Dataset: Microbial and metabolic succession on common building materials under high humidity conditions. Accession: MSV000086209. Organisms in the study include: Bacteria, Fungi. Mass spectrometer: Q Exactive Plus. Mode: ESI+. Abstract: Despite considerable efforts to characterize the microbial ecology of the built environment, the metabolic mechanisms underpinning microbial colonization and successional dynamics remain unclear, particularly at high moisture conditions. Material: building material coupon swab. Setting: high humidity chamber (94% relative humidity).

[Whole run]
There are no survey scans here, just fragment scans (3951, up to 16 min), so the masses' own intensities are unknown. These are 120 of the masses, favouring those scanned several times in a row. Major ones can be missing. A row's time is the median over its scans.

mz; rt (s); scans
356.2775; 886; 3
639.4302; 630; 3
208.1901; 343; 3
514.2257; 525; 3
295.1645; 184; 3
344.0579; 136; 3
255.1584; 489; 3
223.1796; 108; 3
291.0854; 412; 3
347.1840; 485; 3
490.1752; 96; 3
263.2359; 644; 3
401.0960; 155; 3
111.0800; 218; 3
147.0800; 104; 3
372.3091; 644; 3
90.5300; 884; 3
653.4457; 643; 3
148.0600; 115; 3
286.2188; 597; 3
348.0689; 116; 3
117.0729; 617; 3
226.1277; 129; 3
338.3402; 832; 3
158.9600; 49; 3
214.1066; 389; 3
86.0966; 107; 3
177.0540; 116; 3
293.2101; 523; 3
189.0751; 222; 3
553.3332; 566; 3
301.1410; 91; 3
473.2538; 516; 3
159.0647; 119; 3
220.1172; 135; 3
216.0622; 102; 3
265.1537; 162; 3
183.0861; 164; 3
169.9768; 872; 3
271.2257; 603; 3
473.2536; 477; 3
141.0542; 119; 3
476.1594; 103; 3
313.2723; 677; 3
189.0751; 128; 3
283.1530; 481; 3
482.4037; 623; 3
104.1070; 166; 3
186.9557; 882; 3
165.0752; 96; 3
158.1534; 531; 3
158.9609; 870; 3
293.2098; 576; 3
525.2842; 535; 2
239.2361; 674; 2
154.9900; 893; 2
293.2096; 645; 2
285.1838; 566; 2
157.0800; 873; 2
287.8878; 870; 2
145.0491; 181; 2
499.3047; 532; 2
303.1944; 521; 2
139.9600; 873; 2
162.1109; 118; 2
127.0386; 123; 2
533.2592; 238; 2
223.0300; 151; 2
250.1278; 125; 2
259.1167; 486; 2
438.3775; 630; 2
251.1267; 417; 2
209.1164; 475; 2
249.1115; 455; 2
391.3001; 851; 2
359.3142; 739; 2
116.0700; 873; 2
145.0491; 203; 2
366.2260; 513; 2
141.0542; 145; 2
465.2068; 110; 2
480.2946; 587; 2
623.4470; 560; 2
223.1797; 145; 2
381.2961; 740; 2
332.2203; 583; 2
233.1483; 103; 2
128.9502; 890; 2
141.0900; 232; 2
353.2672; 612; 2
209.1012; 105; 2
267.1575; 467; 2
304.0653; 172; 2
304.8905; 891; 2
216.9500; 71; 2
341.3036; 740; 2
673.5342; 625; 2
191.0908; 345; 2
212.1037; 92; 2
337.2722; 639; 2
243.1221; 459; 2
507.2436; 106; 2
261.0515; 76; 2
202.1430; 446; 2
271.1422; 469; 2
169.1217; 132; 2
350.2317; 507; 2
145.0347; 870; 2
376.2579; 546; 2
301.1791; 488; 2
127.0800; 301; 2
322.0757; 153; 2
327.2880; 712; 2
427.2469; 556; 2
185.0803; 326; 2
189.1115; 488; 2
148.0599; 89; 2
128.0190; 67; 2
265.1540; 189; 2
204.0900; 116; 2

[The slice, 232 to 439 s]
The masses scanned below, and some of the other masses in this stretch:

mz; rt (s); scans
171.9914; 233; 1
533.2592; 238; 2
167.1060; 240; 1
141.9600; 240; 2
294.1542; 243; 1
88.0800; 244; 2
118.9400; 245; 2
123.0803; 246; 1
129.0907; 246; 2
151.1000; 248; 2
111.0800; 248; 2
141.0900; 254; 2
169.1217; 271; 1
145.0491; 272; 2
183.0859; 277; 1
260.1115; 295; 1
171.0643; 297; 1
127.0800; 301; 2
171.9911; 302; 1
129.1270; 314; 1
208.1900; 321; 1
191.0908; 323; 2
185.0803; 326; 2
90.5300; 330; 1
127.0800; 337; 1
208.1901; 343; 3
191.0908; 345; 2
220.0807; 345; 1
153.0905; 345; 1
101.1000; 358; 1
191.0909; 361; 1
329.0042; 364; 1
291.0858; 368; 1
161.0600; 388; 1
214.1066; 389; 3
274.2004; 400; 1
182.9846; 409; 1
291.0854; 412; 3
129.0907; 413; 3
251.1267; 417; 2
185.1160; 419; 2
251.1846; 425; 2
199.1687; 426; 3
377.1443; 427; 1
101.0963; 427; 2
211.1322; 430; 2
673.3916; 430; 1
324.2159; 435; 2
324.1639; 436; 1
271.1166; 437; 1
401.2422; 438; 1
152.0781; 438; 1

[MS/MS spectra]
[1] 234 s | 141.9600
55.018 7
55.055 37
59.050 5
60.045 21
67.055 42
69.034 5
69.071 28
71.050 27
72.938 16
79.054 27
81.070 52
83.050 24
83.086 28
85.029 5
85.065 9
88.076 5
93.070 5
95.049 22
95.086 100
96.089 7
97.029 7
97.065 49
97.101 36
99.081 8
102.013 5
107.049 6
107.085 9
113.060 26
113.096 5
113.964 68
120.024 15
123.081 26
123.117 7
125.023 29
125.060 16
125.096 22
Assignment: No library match. Formula: undetermined.

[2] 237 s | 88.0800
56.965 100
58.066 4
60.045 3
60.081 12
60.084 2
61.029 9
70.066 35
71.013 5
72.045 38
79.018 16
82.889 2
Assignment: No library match. Formula: undetermined.

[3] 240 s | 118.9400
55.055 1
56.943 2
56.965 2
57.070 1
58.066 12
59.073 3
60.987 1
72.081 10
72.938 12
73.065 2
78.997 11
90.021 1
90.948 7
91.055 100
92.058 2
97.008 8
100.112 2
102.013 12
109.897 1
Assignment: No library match. Formula: undetermined.

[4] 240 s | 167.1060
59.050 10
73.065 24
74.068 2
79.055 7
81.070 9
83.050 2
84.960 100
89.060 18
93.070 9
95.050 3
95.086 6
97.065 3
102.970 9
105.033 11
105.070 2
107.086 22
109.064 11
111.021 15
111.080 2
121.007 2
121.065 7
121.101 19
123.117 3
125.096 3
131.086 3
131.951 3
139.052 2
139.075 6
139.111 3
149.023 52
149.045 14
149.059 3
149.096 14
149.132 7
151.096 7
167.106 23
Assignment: Likely formula C10H14O2 ([M+H]+, ion C10H15O2+). Some main peaks are unassigned, so the spectrum may be mixed.

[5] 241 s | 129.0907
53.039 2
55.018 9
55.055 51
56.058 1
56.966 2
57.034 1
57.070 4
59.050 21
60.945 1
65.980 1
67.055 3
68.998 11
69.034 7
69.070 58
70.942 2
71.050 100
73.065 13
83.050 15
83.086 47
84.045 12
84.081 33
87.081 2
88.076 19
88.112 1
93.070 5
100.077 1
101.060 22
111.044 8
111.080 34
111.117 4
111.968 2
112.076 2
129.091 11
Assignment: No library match. Formula: undetermined. Losses from the precursor: H2O to 111.080, C2H4 to 101.060, CH2O2 to 83.086, C2H4O2 to 69.070. Small ions: 111.080 C7H11O+, 101.060 C5H9O2+, 88.076 C4H10NO+, 84.081 C5H10N+, 84.045 C4H6NO+, 83.086 C6H11+, 83.050 C5H7O+, 73.065 C4H9O+, 71.050 C4H7O+, 69.070 C5H9+, 69.034 C4H5O+, 55.018 C3H3O+. Often a marker: 84.081 (lysine or pipecolate immonium); isomers are possible.

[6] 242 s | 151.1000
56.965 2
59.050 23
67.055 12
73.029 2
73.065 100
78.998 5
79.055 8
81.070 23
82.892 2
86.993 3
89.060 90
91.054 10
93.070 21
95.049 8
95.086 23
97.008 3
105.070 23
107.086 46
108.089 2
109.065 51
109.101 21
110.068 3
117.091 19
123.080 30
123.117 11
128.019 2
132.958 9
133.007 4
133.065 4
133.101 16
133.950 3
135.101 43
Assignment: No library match. Formula: undetermined. Small ions: 123.080 C8H11O+, 109.101 C8H13+, 109.065 C7H9O+, 107.086 C8H11+, 105.070 C8H9+, 95.086 C7H11+, 95.049 C6H7O+, 93.070 C7H9+, 91.054 C7H7+, 81.070 C6H9+, 79.055 C6H7+.

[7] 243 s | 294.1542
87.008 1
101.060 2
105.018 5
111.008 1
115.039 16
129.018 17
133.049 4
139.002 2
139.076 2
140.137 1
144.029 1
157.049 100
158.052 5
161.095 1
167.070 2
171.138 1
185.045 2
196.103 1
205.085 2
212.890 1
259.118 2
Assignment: [M+NH4]+ of C12H20O7, probably Triethyl citrate, CCOC(=O)CC(O)(CC(=O)OCC)C(=O)OCC. Likely class: Carboxylic acids and derivatives.
Structure candidates for C12H20O7 [M+NH4]+, most likely first:
  87% Triethyl citrate, CCOC(=O)CC(O)(CC(=O)OCC)C(=O)OCC
  13% something else
Fragment ions:
  105.018 C3H5O4+
  115.039 C5H7O3+
  129.018 C5H5O4+
  133.049 C5H9O4+
  157.049 C7H9O4+

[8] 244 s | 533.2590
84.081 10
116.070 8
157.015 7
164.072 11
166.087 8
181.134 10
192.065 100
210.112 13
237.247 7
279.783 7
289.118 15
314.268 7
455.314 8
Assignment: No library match. Formula: undetermined. Small ions: 166.087 C9H12NO2+, 116.070 C5H10NO2+, 84.081 C5H10N+.

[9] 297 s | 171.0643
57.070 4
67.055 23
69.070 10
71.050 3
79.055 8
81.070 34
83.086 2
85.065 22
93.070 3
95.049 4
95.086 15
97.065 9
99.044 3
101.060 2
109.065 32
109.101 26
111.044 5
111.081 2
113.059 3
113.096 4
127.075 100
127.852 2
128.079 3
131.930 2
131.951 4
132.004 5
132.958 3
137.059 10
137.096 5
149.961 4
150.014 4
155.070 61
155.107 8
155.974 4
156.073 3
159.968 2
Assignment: Likely formula C8H10O4 ([M+H]+, ion C8H11O4+).
Structure candidates for C8H10O4 [M+H]+, most likely first:
  17% 3,4-dihydroxyphenylglycol, OCC(O)c1ccc(O)c(O)c1
  5% 2,3-dioxaspiro[4.5]decane-1,4-dione, O=C1OOC(=O)C12CCCCC2
  78% something else
Fragment ions:
  57.070 C4H9+
  67.055 C5H7+
  69.070 C5H9+
  79.055 C6H7+
  81.070 C6H9+
  85.065 C5H9O+
  95.049 C6H7O+
  97.065 C6H9O+
  109.065 C7H9O+
  111.044 C6H7O2+
  127.075 C7H11O2+

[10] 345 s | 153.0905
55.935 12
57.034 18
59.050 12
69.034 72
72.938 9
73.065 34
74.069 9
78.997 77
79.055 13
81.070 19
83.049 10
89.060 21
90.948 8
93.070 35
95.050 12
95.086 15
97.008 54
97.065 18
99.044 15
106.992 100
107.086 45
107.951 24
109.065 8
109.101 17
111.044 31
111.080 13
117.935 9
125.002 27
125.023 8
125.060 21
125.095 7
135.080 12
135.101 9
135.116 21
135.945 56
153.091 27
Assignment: Composition C9H13O2+; not identified further.
Fragment ions:
  57.034 C3H5O+
  59.050 C3H7O+
  69.034 C4H5O+
  73.065 C4H9O+
  79.055 C6H7+
  81.070 C6H9+
  83.049 C5H7O+
  93.070 C7H9+
  95.050 C6H7O+
  95.086 C7H11+
  97.065 C6H9O+
  99.044 C5H7O2+
  107.086 C8H11+
  109.065 C7H9O+
  109.101 C8H13+
  111.044 C6H7O2+
  111.080 C7H11O+
  125.060 C7H9O2+
  125.095 C8H13O+
  135.080 C9H11O+
  153.091 C9H13O2+ precursor

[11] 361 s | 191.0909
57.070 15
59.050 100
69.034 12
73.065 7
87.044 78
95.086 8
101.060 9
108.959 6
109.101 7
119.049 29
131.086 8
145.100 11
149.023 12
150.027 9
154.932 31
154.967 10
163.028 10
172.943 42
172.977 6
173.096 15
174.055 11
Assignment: Likely formula C8H14O5 ([M+H]+, ion C8H15O5+).
Fragment ions:
  57.070 C4H9+
  59.050 C3H7O+
  69.034 C4H5O+
  73.065 C4H9O+
  87.044 C4H7O2+
  95.086 C7H11+
  101.060 C5H9O2+
  119.049 C8H7O+

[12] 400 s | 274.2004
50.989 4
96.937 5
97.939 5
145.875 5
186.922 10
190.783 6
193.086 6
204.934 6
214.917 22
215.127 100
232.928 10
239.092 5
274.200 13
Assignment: Ion formula probably C14H28NO4+.
Fragment ions:
  215.127 C11H19O4+
  274.200 C14H28NO4+ precursor

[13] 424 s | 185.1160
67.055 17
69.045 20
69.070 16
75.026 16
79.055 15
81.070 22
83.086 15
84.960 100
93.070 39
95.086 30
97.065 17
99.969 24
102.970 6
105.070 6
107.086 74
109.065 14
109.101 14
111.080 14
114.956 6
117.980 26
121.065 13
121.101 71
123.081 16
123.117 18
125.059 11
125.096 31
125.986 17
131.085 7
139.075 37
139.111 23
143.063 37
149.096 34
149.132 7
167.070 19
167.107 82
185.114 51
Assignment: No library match. Formula: undetermined. Losses from the precursor: H2O to 167.107, 2 H2O to 149.096, C2H6O to 139.075, CH2O2 + H2O to 121.101. Small ions: 167.107 C10H15O2+, 125.096 C8H13O+, 123.117 C9H15+, 123.081 C8H11O+, 121.101 C9H13+, 111.080 C7H11O+, 109.101 C8H13+, 109.065 C7H9O+, 107.086 C8H11+, 97.065 C6H9O+, 95.086 C7H11+, 93.070 C7H9+, 83.086 C6H11+, 81.070 C6H9+, 79.055 C6H7+, 69.070 C5H9+, 67.055 C5H7+.

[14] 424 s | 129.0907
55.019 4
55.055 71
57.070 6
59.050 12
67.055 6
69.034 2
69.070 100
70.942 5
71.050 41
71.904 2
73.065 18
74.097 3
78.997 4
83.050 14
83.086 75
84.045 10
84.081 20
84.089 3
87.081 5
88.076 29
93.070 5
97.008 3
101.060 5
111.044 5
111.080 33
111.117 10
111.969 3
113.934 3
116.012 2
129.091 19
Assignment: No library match. Formula: undetermined. Losses from the precursor: H2O to 111.080, CH2O2 to 83.086, C2H6O to 83.050, C2H4O2 to 69.070. Small ions: 111.080 C7H11O+, 101.060 C5H9O2+, 88.076 C4H10NO+, 84.081 C5H10N+, 84.045 C4H6NO+, 83.086 C6H11+, 83.050 C5H7O+, 73.065 C4H9O+, 71.050 C4H7O+, 69.070 C5H9+, 67.055 C5H7+, 59.050 C3H7O+, 57.070 C4H9+. Often a marker: 84.081 (lysine or pipecolate immonium); isomers are possible.

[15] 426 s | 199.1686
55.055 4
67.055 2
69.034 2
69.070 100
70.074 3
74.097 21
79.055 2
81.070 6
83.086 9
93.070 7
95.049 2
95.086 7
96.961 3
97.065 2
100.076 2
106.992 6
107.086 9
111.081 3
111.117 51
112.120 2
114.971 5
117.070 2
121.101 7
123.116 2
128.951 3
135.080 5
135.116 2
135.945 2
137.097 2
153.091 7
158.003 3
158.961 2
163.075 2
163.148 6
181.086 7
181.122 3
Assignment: Likely formula C12H22O2 ([M+H]+, ion C12H23O2+).
Fragment ions:
  69.070 C5H9+
  81.070 C6H9+
  83.086 C6H11+
  93.070 C7H9+
  95.086 C7H11+
  107.086 C8H11+
  111.117 C8H15+
  121.101 C9H13+
  163.148 C12H19+

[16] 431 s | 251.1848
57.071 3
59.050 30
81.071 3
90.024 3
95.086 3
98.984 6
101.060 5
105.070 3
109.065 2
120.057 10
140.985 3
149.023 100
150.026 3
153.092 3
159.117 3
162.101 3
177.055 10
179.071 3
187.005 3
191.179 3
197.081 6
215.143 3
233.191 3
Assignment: Ion formula probably C12H27O5+. The call may need more than this one scan. Some main peaks are unassigned, so the spectrum may be mixed.

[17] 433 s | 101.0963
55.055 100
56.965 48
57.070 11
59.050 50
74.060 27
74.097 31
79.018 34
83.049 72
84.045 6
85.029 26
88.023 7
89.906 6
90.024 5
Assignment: Ion formula probably C6H13O+. This scan alone may not settle the call.

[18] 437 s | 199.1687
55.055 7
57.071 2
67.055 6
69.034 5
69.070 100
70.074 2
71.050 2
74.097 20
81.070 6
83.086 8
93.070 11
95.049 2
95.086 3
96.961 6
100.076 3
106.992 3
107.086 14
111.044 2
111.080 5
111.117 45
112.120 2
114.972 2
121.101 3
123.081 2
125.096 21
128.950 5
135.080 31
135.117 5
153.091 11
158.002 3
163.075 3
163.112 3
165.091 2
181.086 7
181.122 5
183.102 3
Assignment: Likely formula C12H22O2 ([M+H]+, ion C12H23O2+).
Fragment ions:
  55.055 C4H7+
  67.055 C5H7+
  69.034 C4H5O+
  69.070 C5H9+
  81.070 C6H9+
  83.086 C6H11+
  93.070 C7H9+
  107.086 C8H11+
  111.080 C7H11O+
  111.117 C8H15+
  125.096 C8H13O+
  135.117 C10H15+

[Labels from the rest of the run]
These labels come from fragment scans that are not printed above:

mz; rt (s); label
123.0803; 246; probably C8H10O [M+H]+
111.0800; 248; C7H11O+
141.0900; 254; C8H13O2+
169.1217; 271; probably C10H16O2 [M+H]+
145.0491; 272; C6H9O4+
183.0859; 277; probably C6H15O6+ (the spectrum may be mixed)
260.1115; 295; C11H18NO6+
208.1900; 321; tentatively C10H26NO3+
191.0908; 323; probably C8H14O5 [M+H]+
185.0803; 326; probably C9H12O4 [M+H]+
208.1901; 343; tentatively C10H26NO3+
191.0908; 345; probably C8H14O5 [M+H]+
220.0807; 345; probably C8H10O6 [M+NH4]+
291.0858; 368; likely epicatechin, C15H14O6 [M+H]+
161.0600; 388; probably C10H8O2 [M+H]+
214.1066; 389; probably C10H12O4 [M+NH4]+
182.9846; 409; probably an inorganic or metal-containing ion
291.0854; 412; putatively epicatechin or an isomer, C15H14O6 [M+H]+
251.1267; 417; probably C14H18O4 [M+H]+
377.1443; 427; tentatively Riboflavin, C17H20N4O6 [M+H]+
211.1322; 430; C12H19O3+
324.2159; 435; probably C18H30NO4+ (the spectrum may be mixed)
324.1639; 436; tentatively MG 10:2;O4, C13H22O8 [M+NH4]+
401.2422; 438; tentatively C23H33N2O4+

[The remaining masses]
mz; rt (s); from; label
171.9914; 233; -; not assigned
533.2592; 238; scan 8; not assigned
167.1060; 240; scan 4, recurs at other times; probably C10H14O2 [M+H]+ (the spectrum may be mixed) (perhaps background, or a peak's tail)
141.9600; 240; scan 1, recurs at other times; not assigned (perhaps background, or a peak's tail)
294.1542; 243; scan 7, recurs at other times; likely Triethyl citrate, C12H20O7 [M+NH4]+, usually a lab contaminant (perhaps background, or a peak's tail)
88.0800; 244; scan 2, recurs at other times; not assigned (perhaps background, or a peak's tail)
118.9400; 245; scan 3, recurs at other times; not assigned (perhaps background, or a peak's tail)
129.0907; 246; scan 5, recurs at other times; not assigned (perhaps background, or a peak's tail)
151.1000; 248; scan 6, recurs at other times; not assigned (perhaps background, or a peak's tail)
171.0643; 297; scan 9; probably C8H10O4 [M+H]+
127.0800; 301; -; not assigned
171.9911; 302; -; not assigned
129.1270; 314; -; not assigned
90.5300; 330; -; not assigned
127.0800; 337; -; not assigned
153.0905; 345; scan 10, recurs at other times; C9H13O2+ (perhaps background, or a peak's tail)
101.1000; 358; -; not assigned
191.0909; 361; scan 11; probably C8H14O5 [M+H]+
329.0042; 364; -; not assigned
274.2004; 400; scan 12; tentatively C14H28NO4+
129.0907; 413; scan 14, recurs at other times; not assigned (perhaps background, or a peak's tail)
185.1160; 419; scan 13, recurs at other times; not assigned (perhaps background, or a peak's tail)
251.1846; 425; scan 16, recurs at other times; tentatively C12H27O5+ (the spectrum may be mixed) (perhaps background, or a peak's tail)
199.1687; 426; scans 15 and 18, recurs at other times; probably C12H22O2 [M+H]+ (perhaps background, or a peak's tail)
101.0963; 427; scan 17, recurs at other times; tentatively C6H13O+ (perhaps background, or a peak's tail)
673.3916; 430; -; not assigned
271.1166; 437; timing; probably [M+H-2H2O]+ of the molecule that gives 324.1639 (tentatively MG 10:2;O4)
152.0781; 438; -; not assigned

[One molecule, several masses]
- At 436 s, 2 masses probably come from one molecule, tentatively MG 10:2;O4 (C13H22O8): 324.1639 [M+NH4]+ and 271.1166 [M+H-2H2O]+.